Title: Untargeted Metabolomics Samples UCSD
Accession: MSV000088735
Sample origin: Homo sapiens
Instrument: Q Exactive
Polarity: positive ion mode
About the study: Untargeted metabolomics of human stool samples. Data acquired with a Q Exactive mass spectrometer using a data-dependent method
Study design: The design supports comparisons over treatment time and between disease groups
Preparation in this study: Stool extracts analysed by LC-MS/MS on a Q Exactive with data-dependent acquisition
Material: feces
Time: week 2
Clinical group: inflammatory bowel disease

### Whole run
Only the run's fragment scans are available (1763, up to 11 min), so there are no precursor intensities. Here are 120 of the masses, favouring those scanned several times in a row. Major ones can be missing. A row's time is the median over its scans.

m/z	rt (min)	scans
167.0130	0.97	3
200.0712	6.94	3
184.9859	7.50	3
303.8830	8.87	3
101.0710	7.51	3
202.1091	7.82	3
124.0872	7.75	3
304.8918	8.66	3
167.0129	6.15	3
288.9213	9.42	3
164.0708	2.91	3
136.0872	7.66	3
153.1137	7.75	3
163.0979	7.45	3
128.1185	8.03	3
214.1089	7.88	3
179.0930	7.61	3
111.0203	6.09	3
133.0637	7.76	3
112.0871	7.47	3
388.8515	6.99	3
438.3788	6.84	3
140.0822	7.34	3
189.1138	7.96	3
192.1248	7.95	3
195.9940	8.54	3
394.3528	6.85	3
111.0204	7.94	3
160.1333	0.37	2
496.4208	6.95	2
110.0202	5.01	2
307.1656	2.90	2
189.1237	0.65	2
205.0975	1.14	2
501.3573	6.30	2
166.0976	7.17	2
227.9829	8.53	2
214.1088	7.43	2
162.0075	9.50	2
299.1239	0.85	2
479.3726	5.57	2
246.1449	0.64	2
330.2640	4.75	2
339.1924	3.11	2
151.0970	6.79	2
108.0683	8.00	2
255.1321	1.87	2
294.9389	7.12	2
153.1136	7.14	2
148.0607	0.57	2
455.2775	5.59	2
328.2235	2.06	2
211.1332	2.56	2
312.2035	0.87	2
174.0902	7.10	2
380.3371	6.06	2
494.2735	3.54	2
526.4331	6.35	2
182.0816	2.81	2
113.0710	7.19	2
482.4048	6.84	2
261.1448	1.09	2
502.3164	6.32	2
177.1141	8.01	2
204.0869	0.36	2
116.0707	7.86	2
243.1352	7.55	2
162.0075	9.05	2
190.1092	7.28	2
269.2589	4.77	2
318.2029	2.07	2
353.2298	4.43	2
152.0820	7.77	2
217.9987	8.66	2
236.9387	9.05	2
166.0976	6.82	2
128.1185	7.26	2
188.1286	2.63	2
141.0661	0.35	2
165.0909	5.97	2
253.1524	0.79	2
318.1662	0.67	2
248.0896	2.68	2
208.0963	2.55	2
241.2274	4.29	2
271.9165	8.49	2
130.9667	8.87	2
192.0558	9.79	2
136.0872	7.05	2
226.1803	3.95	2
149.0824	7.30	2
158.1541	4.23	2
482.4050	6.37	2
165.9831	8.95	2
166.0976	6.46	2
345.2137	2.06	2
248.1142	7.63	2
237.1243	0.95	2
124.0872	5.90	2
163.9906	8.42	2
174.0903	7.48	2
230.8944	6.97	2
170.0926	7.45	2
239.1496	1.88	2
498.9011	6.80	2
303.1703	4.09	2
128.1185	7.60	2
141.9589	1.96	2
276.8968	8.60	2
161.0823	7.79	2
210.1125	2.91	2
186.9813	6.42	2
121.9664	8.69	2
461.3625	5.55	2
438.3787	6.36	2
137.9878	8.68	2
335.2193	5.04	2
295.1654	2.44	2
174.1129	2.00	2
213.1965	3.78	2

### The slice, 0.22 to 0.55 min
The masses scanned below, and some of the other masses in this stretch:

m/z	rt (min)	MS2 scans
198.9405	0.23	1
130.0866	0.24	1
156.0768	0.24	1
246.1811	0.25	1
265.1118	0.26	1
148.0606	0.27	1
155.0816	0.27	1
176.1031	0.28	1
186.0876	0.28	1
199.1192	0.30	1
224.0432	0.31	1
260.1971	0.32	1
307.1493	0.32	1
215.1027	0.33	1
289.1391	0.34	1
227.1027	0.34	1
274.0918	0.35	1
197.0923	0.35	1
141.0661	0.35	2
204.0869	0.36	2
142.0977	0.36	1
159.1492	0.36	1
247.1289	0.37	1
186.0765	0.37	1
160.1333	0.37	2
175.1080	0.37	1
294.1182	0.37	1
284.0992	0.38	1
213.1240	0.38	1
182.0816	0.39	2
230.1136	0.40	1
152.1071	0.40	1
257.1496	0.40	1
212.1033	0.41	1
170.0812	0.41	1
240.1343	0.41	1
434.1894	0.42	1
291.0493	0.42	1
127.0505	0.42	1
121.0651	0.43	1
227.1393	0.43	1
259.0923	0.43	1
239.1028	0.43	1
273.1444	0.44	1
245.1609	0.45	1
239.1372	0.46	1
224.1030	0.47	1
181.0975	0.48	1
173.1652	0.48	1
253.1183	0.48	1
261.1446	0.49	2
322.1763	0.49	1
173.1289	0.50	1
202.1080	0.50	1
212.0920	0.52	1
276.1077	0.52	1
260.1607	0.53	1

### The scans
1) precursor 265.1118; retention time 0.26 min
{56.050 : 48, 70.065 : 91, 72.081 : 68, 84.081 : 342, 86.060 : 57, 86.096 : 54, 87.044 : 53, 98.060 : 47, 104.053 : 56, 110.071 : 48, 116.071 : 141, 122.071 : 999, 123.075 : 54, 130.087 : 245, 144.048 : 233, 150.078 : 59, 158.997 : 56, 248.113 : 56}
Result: The ion is C12H17N4OS+.
Peak formulas, by exact mass: m/z 56.050 C3H6N+ | m/z 70.065 C4H8N+ | m/z 72.081 C4H10N+ | m/z 84.081 C5H10N+ | m/z 86.060 C4H8NO+ | m/z 86.096 C5H12N+ | m/z 98.060 C5H8NO+ | m/z 104.053 C4H10NS+ | m/z 110.071 C5H8N3+ | m/z 122.071 C6H8N3+ | m/z 144.048 C6H10NOS+

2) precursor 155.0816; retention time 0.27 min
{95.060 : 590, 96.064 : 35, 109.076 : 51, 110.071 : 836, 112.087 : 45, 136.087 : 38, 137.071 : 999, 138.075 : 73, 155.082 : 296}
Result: Ion C7H11N2O2+, likely [M+H]+ of C7H10N2O2; structure open.
Peak formulas, by exact mass: m/z 95.060 C5H7N2+ (loss of C2H4O2) | m/z 109.076 C6H9N2+ (loss of CH2O2) | m/z 137.071 C7H9N2O+ (loss of H2O) | m/z 155.082 precursor
Possible structures for C7H10N2O2 [M+H]+ (probability): 3-(1-methylimidazol-4-yl)propanoic acid, Cn1cnc(CCC(=O)O)c1: 0.13 | something else: 0.87

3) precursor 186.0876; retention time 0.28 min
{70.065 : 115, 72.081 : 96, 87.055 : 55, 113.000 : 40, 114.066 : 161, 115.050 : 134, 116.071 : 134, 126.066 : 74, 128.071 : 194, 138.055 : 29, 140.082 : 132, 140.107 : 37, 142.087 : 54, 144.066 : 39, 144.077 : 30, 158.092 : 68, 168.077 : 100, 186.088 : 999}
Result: Best ion formula, uncertain: C7H12N3O3+.
Peak formulas, by exact mass: m/z 70.065 C4H8N+ | m/z 72.081 C4H10N+ | m/z 87.055 C3H7N2O+ (loss of C4H5NO2) | m/z 114.066 C4H8N3O+ (loss of C3H4O2) | m/z 115.050 C4H7N2O2+ (loss of C3H5NO) | m/z 116.071 C5H10NO2+ (loss of C2H2N2O) | m/z 126.066 C5H8N3O+ (loss of C2H4O2) | m/z 128.071 C6H10NO2+ (loss of CH2N2O) | m/z 140.082 C6H10N3O+ (loss of CH2O2) | m/z 144.066 C6H10NO3+ (loss of CH2N2) | m/z 144.077 C5H10N3O2+ (loss of C2H2O) | m/z 158.092 C6H12N3O2+ (loss of CO) | m/z 168.077 C7H10N3O2+ (loss of H2O) | m/z 186.088 precursor

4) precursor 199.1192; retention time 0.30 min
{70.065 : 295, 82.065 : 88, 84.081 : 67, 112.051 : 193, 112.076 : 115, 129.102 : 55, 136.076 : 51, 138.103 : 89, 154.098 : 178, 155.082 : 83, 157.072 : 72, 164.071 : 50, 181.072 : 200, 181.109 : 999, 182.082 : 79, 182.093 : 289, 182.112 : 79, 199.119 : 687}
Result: The ion is C8H15N4O2+.
Peak formulas, by exact mass: m/z 70.065 C4H8N+ | m/z 82.065 C5H8N+ | m/z 84.081 C5H10N+ | m/z 112.051 C4H6N3O+ (loss of C4H9NO) | m/z 112.076 C6H10NO+ (loss of C2H5N3O) | m/z 129.102 C6H13N2O+ (loss of C2H2N2O) | m/z 138.103 C7H12N3+ (loss of CH3NO2) | m/z 154.098 C7H12N3O+ (loss of CH3NO) | m/z 155.082 C7H11N2O2+ (loss of CH4N2) | m/z 157.072 C5H9N4O2+ (loss of C3H6) | m/z 181.109 C8H13N4O+ (loss of H2O) | m/z 182.093 C8H12N3O2+ (loss of NH3) | m/z 199.119 precursor

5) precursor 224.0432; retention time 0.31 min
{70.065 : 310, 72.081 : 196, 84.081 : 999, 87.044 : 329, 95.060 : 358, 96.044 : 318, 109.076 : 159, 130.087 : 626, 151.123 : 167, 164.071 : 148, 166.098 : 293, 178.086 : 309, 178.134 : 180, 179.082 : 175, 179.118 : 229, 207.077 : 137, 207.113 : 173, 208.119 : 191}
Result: Best ion formula, uncertain: C7H11KN3O3+. This ion alone may not settle the call.
Peak formulas, by exact mass: m/z 70.065 C4H8N+ | m/z 72.081 C4H10N+ | m/z 84.081 C5H10N+ | m/z 87.044 C4H7O2+ | m/z 95.060 C5H7N2+ | m/z 96.044 C5H6NO+ | m/z 109.076 C6H9N2+

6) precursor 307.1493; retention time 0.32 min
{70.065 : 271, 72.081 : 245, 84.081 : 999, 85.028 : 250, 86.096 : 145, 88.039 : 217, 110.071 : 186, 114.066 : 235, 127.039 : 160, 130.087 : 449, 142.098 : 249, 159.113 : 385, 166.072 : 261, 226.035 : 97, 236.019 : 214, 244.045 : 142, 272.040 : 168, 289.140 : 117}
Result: Precursor loses H2O to 289.140. Fragments with one fitting formula: 166.072 C6H8N5O+, 159.113 C7H15N2O2+, 142.098 C6H12N3O+, 130.087 C6H12NO2+, 127.039 C6H7O3+, 114.066 C4H8N3O+, 110.071 C5H8N3+, 88.039 C3H6NO2+, 86.096 C5H12N+, 85.028 C4H5O2+, 84.081 C5H10N+, 72.081 C4H10N+, 70.065 C4H8N+. Candidate ion formulas, none certain: C12H23N2O7+ 0.18.

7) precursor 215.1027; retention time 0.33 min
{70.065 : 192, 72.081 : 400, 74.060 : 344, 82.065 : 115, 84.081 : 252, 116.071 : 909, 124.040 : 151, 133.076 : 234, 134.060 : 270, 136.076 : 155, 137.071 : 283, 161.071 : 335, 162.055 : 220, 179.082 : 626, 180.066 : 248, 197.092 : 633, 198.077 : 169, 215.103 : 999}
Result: Ion C9H15N2O4+, likely [M+H]+ of C9H14N2O4; structure open.
Peak formulas, by exact mass: m/z 70.065 C4H8N+ | m/z 72.081 C4H10N+ | m/z 74.060 C3H8NO+ | m/z 82.065 C5H8N+ | m/z 84.081 C5H10N+ | m/z 116.071 C5H10NO2+ (loss of C4H5NO2) | m/z 124.040 C6H6NO2+ (loss of C3H9NO2) | m/z 133.076 C8H9N2+ | m/z 134.060 C8H8NO+ | m/z 136.076 C8H10NO+ (loss of CH5NO3) | m/z 137.071 C7H9N2O+ (loss of C2H6O3) | m/z 161.071 C9H9N2O+ (loss of 3 H2O) | m/z 162.055 C9H8NO2+ (loss of 2 H2O + NH3) | m/z 179.082 C9H11N2O2+ (loss of 2 H2O) | m/z 180.066 C9H10NO3+ (loss of H2O + NH3) | m/z 197.092 C9H13N2O3+ (loss of H2O) | m/z 198.077 C9H12NO4+ (loss of NH3) | m/z 215.103 precursor
Possible structures for C9H14N2O4 [M+H]+ (probability): 1-(5-methylpyrazin-2-yl)butane-1,2,3,4-tetrol, Cc1cnc(C(O)C(O)C(O)CO)cn1: 0.06 | 1-(6-methylpyrazin-2-yl)butane-1,2,3,4-tetrol, Cc1cncc(C(O)C(O)C(O)CO)n1: 0.04 | something else: 0.90

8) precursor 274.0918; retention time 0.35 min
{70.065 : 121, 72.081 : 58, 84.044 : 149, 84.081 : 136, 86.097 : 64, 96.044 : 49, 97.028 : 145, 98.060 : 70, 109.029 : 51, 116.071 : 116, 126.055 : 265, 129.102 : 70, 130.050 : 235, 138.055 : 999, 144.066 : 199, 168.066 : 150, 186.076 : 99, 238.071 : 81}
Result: Best ion formula, uncertain: C11H16NO7+.
Peak formulas, by exact mass: m/z 70.065 C4H8N+ | m/z 72.081 C4H10N+ | m/z 84.044 C4H6NO+ | m/z 84.081 C5H10N+ | m/z 86.097 C5H12N+ | m/z 96.044 C5H6NO+ | m/z 97.028 C5H5O2+ | m/z 98.060 C5H8NO+ | m/z 109.029 C6H5O2+ | m/z 116.071 C5H10NO2+ | m/z 126.055 C6H8NO2+ | m/z 130.050 C5H8NO3+ | m/z 138.055 C7H8NO2+ | m/z 144.066 C6H10NO3+ | m/z 168.066 C8H10NO3+ | m/z 186.076 C8H12NO4+ (loss of C3H4O3) | m/z 238.071 C11H12NO5+ (loss of 2 H2O)

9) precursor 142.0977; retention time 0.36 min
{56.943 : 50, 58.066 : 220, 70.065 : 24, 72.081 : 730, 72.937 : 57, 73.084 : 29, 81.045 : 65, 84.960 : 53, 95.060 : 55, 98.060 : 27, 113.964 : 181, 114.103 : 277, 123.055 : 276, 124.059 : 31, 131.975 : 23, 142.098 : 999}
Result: The ion is C6H12N3O+.
Peak formulas, by exact mass: m/z 58.066 C3H8N+ (loss of C3H4N2O) | m/z 72.081 C4H10N+ (loss of C2H2N2O) | m/z 81.045 C4H5N2+ (loss of C2H7NO) | m/z 95.060 C5H7N2+ (loss of CH5NO) | m/z 114.103 C5H12N3+ (loss of CO) | m/z 142.098 precursor
Possible structures for C6H11N3O [M+H]+ (probability): 2-imino-1,5,5-trimethylimidazolidin-4-one, CN1C(=N)NC(=O)C1(C)C: 0.31 | something else: 0.69

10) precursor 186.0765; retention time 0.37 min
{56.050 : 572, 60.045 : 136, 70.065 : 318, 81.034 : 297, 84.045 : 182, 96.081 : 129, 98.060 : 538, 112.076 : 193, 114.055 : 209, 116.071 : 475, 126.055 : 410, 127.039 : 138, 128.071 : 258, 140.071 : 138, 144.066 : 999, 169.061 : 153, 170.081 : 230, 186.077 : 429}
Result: The ion is C8H12NO4+.
Peak formulas, by exact mass: m/z 56.050 C3H6N+ | m/z 60.045 C2H6NO+ | m/z 70.065 C4H8N+ | m/z 81.034 C5H5O+ | m/z 84.045 C4H6NO+ | m/z 96.081 C6H10N+ (loss of C2H2O4) | m/z 98.060 C5H8NO+ (loss of C3H4O3) | m/z 112.076 C6H10NO+ (loss of C2H2O3) | m/z 114.055 C5H8NO2+ (loss of C3H4O2) | m/z 116.071 C5H10NO2+ (loss of C3H2O2) | m/z 126.055 C6H8NO2+ (loss of C2H4O2) | m/z 127.039 C6H7O3+ (loss of C2H5NO) | m/z 128.071 C6H10NO2+ (loss of C2H2O2) | m/z 140.071 C7H10NO2+ (loss of CH2O2) | m/z 144.066 C6H10NO3+ (loss of C2H2O) | m/z 186.077 precursor

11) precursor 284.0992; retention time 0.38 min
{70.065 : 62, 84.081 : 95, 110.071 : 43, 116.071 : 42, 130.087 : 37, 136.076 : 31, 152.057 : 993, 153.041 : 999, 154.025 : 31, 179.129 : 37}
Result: Ion C10H14N5O5+, likely [M+H]+ of C10H13N5O5; structure open.
Peak formulas, by exact mass: m/z 70.065 C4H8N+ | m/z 84.081 C5H10N+ | m/z 110.071 C5H8N3+ | m/z 116.071 C5H10NO2+ | m/z 152.057 C5H6N5O+ | m/z 153.041 C5H5N4O2+
Possible structures for C10H13N5O5 [M+H]+ (probability): Guanosine, Nc1nc2c(ncn2C2OC(CO)C(O)C2O)c(=O)[nH]1: 0.08 | O=c1[nH]c(NC2OCC(O)C(O)C2O)nc2nc[nH]c12: 0.04 | something else: 0.88

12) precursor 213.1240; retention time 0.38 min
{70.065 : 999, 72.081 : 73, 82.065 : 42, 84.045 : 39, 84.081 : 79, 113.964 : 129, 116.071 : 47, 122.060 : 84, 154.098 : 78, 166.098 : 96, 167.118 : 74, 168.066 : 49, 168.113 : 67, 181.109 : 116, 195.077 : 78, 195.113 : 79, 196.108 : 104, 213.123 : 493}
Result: Ion C10H17N2O3+, likely [M+H]+ of C10H16N2O3; structure open. Class: Carboxylic acids and derivatives.
Peak formulas, by exact mass: m/z 70.065 C4H8N+ | m/z 72.081 C4H10N+ | m/z 82.065 C5H8N+ | m/z 84.081 C5H10N+ | m/z 116.071 C5H10NO2+ (loss of C5H7NO) | m/z 122.060 C7H8NO+ (loss of C3H9NO2) | m/z 167.118 C9H15N2O+ (loss of CH2O2) | m/z 168.066 C8H10NO3+ (loss of C2H7N) | m/z 195.113 C10H15N2O2+ (loss of H2O) | m/z 213.123 precursor
Possible structures for C10H16N2O3 [M+H]+ (probability): Pro-Pro, O=C(O)C1CCCN1C(=O)C1CCCN1: 0.26 | something else: 0.74

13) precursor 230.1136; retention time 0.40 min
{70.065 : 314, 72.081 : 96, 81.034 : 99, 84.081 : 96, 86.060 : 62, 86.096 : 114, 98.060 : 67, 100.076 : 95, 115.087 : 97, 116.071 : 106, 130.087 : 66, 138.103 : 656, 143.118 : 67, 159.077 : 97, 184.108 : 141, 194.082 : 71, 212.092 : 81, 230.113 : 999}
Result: Ion C9H16N3O4+, likely [M+H]+ of C9H15N3O4; structure open.
Peak formulas, by exact mass: m/z 70.065 C4H8N+ | m/z 72.081 C4H10N+ | m/z 81.034 C5H5O+ | m/z 84.081 C5H10N+ | m/z 86.060 C4H8NO+ | m/z 86.096 C5H12N+ | m/z 98.060 C5H8NO+ | m/z 100.076 C5H10NO+ | m/z 115.087 C5H11N2O+ | m/z 116.071 C5H10NO2+ | m/z 130.087 C6H12NO2+ | m/z 138.103 C7H12N3+ (loss of C2H4O4) | m/z 143.118 C7H15N2O+ (loss of C2HNO3) | m/z 159.077 C6H11N2O3+ (loss of C3H5NO) | m/z 184.108 C8H14N3O2+ (loss of CH2O2) | m/z 230.113 precursor

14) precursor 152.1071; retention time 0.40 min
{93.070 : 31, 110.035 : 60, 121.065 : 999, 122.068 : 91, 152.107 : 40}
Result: The ion is C9H14NO+.
Peak formulas, by exact mass: m/z 121.065 C8H9O+ (loss of CH5N) | m/z 152.107 precursor

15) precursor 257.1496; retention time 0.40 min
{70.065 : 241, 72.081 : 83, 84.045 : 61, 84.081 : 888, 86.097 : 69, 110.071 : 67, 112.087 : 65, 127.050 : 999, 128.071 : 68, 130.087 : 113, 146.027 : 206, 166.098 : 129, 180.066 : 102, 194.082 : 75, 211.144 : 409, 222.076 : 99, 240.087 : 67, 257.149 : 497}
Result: Ion C12H21N2O4+, likely [M+H]+ of C12H20N2O4; structure open. Class: Carboxylic acids and derivatives.
Peak formulas, by exact mass: m/z 70.065 C4H8N+ | m/z 72.081 C4H10N+ | m/z 84.045 C4H6NO+ | m/z 84.081 C5H10N+ | m/z 86.097 C5H12N+ | m/z 127.050 C5H7N2O2+ | m/z 128.071 C6H10NO2+ | m/z 130.087 C6H12NO2+ | m/z 180.066 C9H10NO3+ | m/z 194.082 C10H12NO3+ | m/z 211.144 C11H19N2O2+ (loss of CH2O2) | m/z 257.149 precursor

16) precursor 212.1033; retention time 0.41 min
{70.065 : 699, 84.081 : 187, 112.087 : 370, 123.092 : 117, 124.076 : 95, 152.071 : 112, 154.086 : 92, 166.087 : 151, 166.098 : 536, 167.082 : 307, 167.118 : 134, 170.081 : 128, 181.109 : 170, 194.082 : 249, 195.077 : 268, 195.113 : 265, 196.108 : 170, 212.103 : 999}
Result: Ion C9H14N3O3+, likely [M+H]+ of C9H13N3O3; structure open.
Peak formulas, by exact mass: m/z 70.065 C4H8N+ | m/z 84.081 C5H10N+ | m/z 112.087 C5H10N3+ | m/z 123.092 C7H11N2+ (loss of C2H3NO3) | m/z 124.076 C7H10NO+ (loss of C2H4N2O2) | m/z 152.071 C8H10NO2+ (loss of CH4N2O) | m/z 154.086 C8H12NO2+ (loss of CH2N2O) | m/z 166.098 C8H12N3O+ (loss of CH2O2) | m/z 167.082 C8H11N2O2+ (loss of CH3NO) | m/z 170.081 C8H12NO3+ (loss of CH2N2) | m/z 195.077 C9H11N2O3+ (loss of NH3) | m/z 212.103 precursor

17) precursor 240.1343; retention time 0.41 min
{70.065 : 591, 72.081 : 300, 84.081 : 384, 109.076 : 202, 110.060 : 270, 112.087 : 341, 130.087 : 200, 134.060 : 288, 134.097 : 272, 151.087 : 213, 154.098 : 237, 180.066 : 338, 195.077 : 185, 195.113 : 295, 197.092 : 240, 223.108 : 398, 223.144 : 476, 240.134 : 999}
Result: Best ion formula, uncertain: C11H18N3O3+.
Peak formulas, by exact mass: m/z 70.065 C4H8N+ | m/z 72.081 C4H10N+ | m/z 84.081 C5H10N+ | m/z 109.076 C6H9N2+ | m/z 110.060 C6H8NO+ | m/z 112.087 C5H10N3+ | m/z 130.087 C6H12NO2+ | m/z 134.060 C8H8NO+ | m/z 134.097 C9H12N+ | m/z 151.087 C8H11N2O+ (loss of C3H7NO2) | m/z 154.098 C7H12N3O+ (loss of C4H6O2) | m/z 180.066 C9H10NO3+ (loss of C2H8N2) | m/z 195.077 C9H11N2O3+ (loss of C2H7N) | m/z 195.113 C10H15N2O2+ (loss of CH3NO) | m/z 197.092 C9H13N2O3+ (loss of C2H5N) | m/z 223.108 C11H15N2O3+ (loss of NH3) | m/z 240.134 precursor

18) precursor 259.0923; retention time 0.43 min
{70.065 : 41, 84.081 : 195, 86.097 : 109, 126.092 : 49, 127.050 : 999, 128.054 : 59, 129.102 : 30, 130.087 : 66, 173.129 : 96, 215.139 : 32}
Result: Tentative: 5-Methyluridine (C10H14N2O6, [M+H]+), Cc1cn(C2OC(CO)C(O)C2O)c(=O)nc1O, or a close isomer. Class: Pyrimidine nucleosides.
Peak formulas, by exact mass: m/z 127.050 C5H7N2O2+

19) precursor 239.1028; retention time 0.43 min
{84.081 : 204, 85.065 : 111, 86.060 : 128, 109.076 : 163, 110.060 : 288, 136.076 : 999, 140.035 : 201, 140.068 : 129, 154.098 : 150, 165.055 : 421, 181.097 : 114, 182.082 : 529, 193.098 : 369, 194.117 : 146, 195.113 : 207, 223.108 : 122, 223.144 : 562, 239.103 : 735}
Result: [M+H]+ of C11H14N2O4; a weak lead is Gly-Tyr, NCC(=O)NC(Cc1ccc(O)cc1)C(=O)O or something close to it. Class: Carboxylic acids and derivatives.
Peak formulas, by exact mass: m/z 84.081 C5H10N+ | m/z 85.065 C5H9O+ | m/z 86.060 C4H8NO+ | m/z 109.076 C6H9N2+ | m/z 110.060 C6H8NO+ | m/z 136.076 C8H10NO+ | m/z 140.035 C6H6NO3+ (loss of C5H9NO) | m/z 165.055 C9H9O3+ (loss of C2H6N2O) | m/z 181.097 C9H13N2O2+ (loss of C2H2O2) | m/z 182.082 C9H12NO3+ (loss of C2H3NO) | m/z 193.098 C10H13N2O2+ (loss of CH2O2) | m/z 195.113 C10H15N2O2+ (loss of CO2) | m/z 239.103 precursor

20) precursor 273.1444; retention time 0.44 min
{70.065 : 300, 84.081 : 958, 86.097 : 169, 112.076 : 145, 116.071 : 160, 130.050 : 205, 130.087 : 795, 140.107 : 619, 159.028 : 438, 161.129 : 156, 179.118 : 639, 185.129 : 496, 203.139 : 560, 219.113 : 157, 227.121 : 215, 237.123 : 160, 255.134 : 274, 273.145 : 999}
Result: Ion C12H21N2O5+, likely [M+H]+ of C12H20N2O5; structure open. Class: Carboxylic acids and derivatives.
Peak formulas, by exact mass: m/z 70.065 C4H8N+ | m/z 84.081 C5H10N+ | m/z 86.097 C5H12N+ | m/z 112.076 C6H10NO+ | m/z 116.071 C5H10NO2+ | m/z 130.050 C5H8NO3+ | m/z 130.087 C6H12NO2+ | m/z 140.107 C8H14NO+ | m/z 161.129 C7H17N2O2+ | m/z 179.118 C10H15N2O+ (loss of C2H6O4) | m/z 185.129 C9H17N2O2+ (loss of C3H4O3) | m/z 203.139 C9H19N2O3+ (loss of C3H2O2) | m/z 219.113 C12H15N2O2+ (loss of 3 H2O) | m/z 237.123 C12H17N2O3+ (loss of 2 H2O) | m/z 255.134 C12H19N2O4+ (loss of H2O) | m/z 273.145 precursor
Possible structures for C12H20N2O5 [M+H]+ (probability): NCCCCC(NC(=O)CC=CCC(=O)O)C(=O)O (in silico): 0.18 | something else: 0.82

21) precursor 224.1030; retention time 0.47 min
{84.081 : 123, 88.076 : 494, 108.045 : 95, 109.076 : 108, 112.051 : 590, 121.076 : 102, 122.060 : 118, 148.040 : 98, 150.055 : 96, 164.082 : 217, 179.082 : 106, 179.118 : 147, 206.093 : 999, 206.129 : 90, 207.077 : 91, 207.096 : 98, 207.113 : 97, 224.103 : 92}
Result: The ion is C10H14N3O3+.
Peak formulas, by exact mass: m/z 84.081 C5H10N+ | m/z 88.076 C4H10NO+ | m/z 108.045 C6H6NO+ | m/z 109.076 C6H9N2+ | m/z 112.051 C4H6N3O+ | m/z 121.076 C7H9N2+ | m/z 122.060 C7H8NO+ | m/z 148.040 C8H6NO2+ (loss of C2H8N2O) | m/z 150.055 C8H8NO2+ (loss of C2H6N2O) | m/z 164.082 C8H10N3O+ (loss of C2H4O2) | m/z 179.082 C9H11N2O2+ (loss of CH3NO) | m/z 206.093 C10H12N3O2+ (loss of H2O) | m/z 207.077 C10H11N2O3+ (loss of NH3) | m/z 224.103 precursor

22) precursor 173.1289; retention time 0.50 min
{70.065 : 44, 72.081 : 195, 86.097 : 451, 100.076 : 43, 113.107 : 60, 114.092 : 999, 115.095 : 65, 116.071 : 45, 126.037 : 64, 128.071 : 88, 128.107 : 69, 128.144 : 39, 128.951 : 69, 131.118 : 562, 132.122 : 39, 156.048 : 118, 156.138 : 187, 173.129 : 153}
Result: The ion is C8H17N2O2+. Class: Carboxylic acids and derivatives. May be an in-source fragment.
Peak formulas, by exact mass: m/z 70.065 C4H8N+ | m/z 72.081 C4H10N+ | m/z 86.097 C5H12N+ (loss of C3H5NO2) | m/z 100.076 C5H10NO+ (loss of C3H7NO) | m/z 113.107 C6H13N2+ (loss of C2H4O2) | m/z 114.092 C6H12NO+ (loss of C2H5NO) | m/z 116.071 C5H10NO2+ (loss of C3H7N) | m/z 128.071 C6H10NO2+ (loss of C2H7N) | m/z 128.107 C7H14NO+ (loss of CH3NO) | m/z 131.118 C6H15N2O+ (loss of C2H2O) | m/z 173.129 precursor

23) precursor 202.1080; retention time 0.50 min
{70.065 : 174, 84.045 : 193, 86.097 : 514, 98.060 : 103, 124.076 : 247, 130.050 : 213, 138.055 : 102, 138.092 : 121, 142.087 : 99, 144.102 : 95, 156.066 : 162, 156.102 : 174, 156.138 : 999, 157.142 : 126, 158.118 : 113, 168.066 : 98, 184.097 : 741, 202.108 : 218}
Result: The ion is C9H16NO4+.
Peak formulas, by exact mass: m/z 70.065 C4H8N+ | m/z 84.045 C4H6NO+ | m/z 86.097 C5H12N+ | m/z 98.060 C5H8NO+ | m/z 124.076 C7H10NO+ (loss of C2H6O3) | m/z 130.050 C5H8NO3+ (loss of C4H8O) | m/z 138.055 C7H8NO2+ | m/z 138.092 C8H12NO+ (loss of CH2O2 + H2O) | m/z 142.087 C7H12NO2+ (loss of C2H4O2) | m/z 144.102 C7H14NO2+ (loss of C2H2O2) | m/z 156.066 C7H10NO3+ (loss of C2H6O) | m/z 156.102 C8H14NO2+ (loss of CH2O2) | m/z 158.118 C8H16NO2+ (loss of CO2) | m/z 168.066 C8H10NO3+ | m/z 184.097 C9H14NO3+ (loss of H2O) | m/z 202.108 precursor

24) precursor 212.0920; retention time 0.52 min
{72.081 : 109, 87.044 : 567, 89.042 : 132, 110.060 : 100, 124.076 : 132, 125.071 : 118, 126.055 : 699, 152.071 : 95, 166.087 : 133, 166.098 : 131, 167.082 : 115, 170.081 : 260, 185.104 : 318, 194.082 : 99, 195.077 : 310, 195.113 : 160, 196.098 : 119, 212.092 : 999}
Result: Best ion formula, uncertain: C10H14NO4+.
Peak formulas, by exact mass: m/z 72.081 C4H10N+ | m/z 87.044 C4H7O2+ | m/z 110.060 C6H8NO+ | m/z 124.076 C7H10NO+ (loss of C3H4O3) | m/z 126.055 C6H8NO2+ (loss of C4H6O2) | m/z 152.071 C8H10NO2+ (loss of C2H4O2) | m/z 166.087 C9H12NO2+ (loss of CH2O2) | m/z 170.081 C8H12NO3+ (loss of C2H2O) | m/z 194.082 C10H12NO3+ (loss of H2O) | m/z 212.092 precursor

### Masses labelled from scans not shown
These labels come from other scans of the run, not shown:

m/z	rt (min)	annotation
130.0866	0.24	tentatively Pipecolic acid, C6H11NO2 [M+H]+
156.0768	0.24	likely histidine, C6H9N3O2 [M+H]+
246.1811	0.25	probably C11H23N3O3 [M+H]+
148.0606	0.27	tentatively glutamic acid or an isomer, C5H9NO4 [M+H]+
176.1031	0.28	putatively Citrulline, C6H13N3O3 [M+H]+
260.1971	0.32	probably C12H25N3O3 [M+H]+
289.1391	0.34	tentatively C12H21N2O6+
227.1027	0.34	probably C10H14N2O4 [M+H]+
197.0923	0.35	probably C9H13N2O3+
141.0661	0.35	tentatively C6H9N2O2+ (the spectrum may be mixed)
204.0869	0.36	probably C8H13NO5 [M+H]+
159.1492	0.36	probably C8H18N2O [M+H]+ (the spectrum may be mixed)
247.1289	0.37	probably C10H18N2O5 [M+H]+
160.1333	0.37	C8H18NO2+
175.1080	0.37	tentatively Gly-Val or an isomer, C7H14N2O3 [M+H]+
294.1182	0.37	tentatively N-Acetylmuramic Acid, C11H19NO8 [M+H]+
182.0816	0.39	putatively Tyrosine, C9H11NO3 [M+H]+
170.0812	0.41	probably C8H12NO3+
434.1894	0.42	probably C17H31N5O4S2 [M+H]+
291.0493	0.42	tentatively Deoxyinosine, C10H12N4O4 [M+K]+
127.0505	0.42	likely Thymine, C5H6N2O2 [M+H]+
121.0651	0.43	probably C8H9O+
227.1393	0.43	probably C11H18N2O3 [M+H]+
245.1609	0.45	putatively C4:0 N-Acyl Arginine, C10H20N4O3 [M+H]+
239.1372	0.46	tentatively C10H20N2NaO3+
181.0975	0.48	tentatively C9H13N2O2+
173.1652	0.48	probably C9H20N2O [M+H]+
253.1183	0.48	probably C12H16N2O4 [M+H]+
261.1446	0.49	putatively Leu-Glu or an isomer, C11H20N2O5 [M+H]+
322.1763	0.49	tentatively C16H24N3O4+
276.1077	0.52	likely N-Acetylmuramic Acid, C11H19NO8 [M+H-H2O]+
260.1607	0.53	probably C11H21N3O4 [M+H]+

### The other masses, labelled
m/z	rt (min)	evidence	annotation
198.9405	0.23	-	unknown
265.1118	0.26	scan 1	C12H17N4OS+
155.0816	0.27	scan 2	probably C7H10N2O2 [M+H]+
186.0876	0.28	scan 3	tentatively C7H12N3O3+
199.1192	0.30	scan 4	C8H15N4O2+
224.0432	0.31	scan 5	tentatively C7H11KN3O3+
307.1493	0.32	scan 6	unknown
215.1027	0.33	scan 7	probably C9H14N2O4 [M+H]+
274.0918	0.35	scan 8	tentatively C11H16NO7+
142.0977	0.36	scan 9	C6H12N3O+
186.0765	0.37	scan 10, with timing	probably [M+H-H2O]+ of the molecule that gives 204.0869 (C8H13NO5)
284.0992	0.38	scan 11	probably C10H13N5O5 [M+H]+
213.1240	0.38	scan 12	probably C10H16N2O3 [M+H]+
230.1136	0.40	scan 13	probably C9H15N3O4 [M+H]+
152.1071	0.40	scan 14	C9H14NO+
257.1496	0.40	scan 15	probably C12H20N2O4 [M+H]+
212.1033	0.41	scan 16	probably C9H13N3O3 [M+H]+
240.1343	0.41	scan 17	tentatively C11H18N3O3+
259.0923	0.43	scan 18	tentatively 5-Methyluridine or an isomer, C10H14N2O6 [M+H]+
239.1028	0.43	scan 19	tentatively Gly-Tyr or an isomer, C11H14N2O4 [M+H]+
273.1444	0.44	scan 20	probably C12H20N2O5 [M+H]+
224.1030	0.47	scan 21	C10H14N3O3+
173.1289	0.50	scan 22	C8H17N2O2+
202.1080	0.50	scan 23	C9H16NO4+
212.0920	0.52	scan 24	tentatively C10H14NO4+

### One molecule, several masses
- At 0.36 min, 2 masses probably come from one molecule, C8H13NO5: 204.0869 [M+H]+ and 186.0765 [M+H-H2O]+.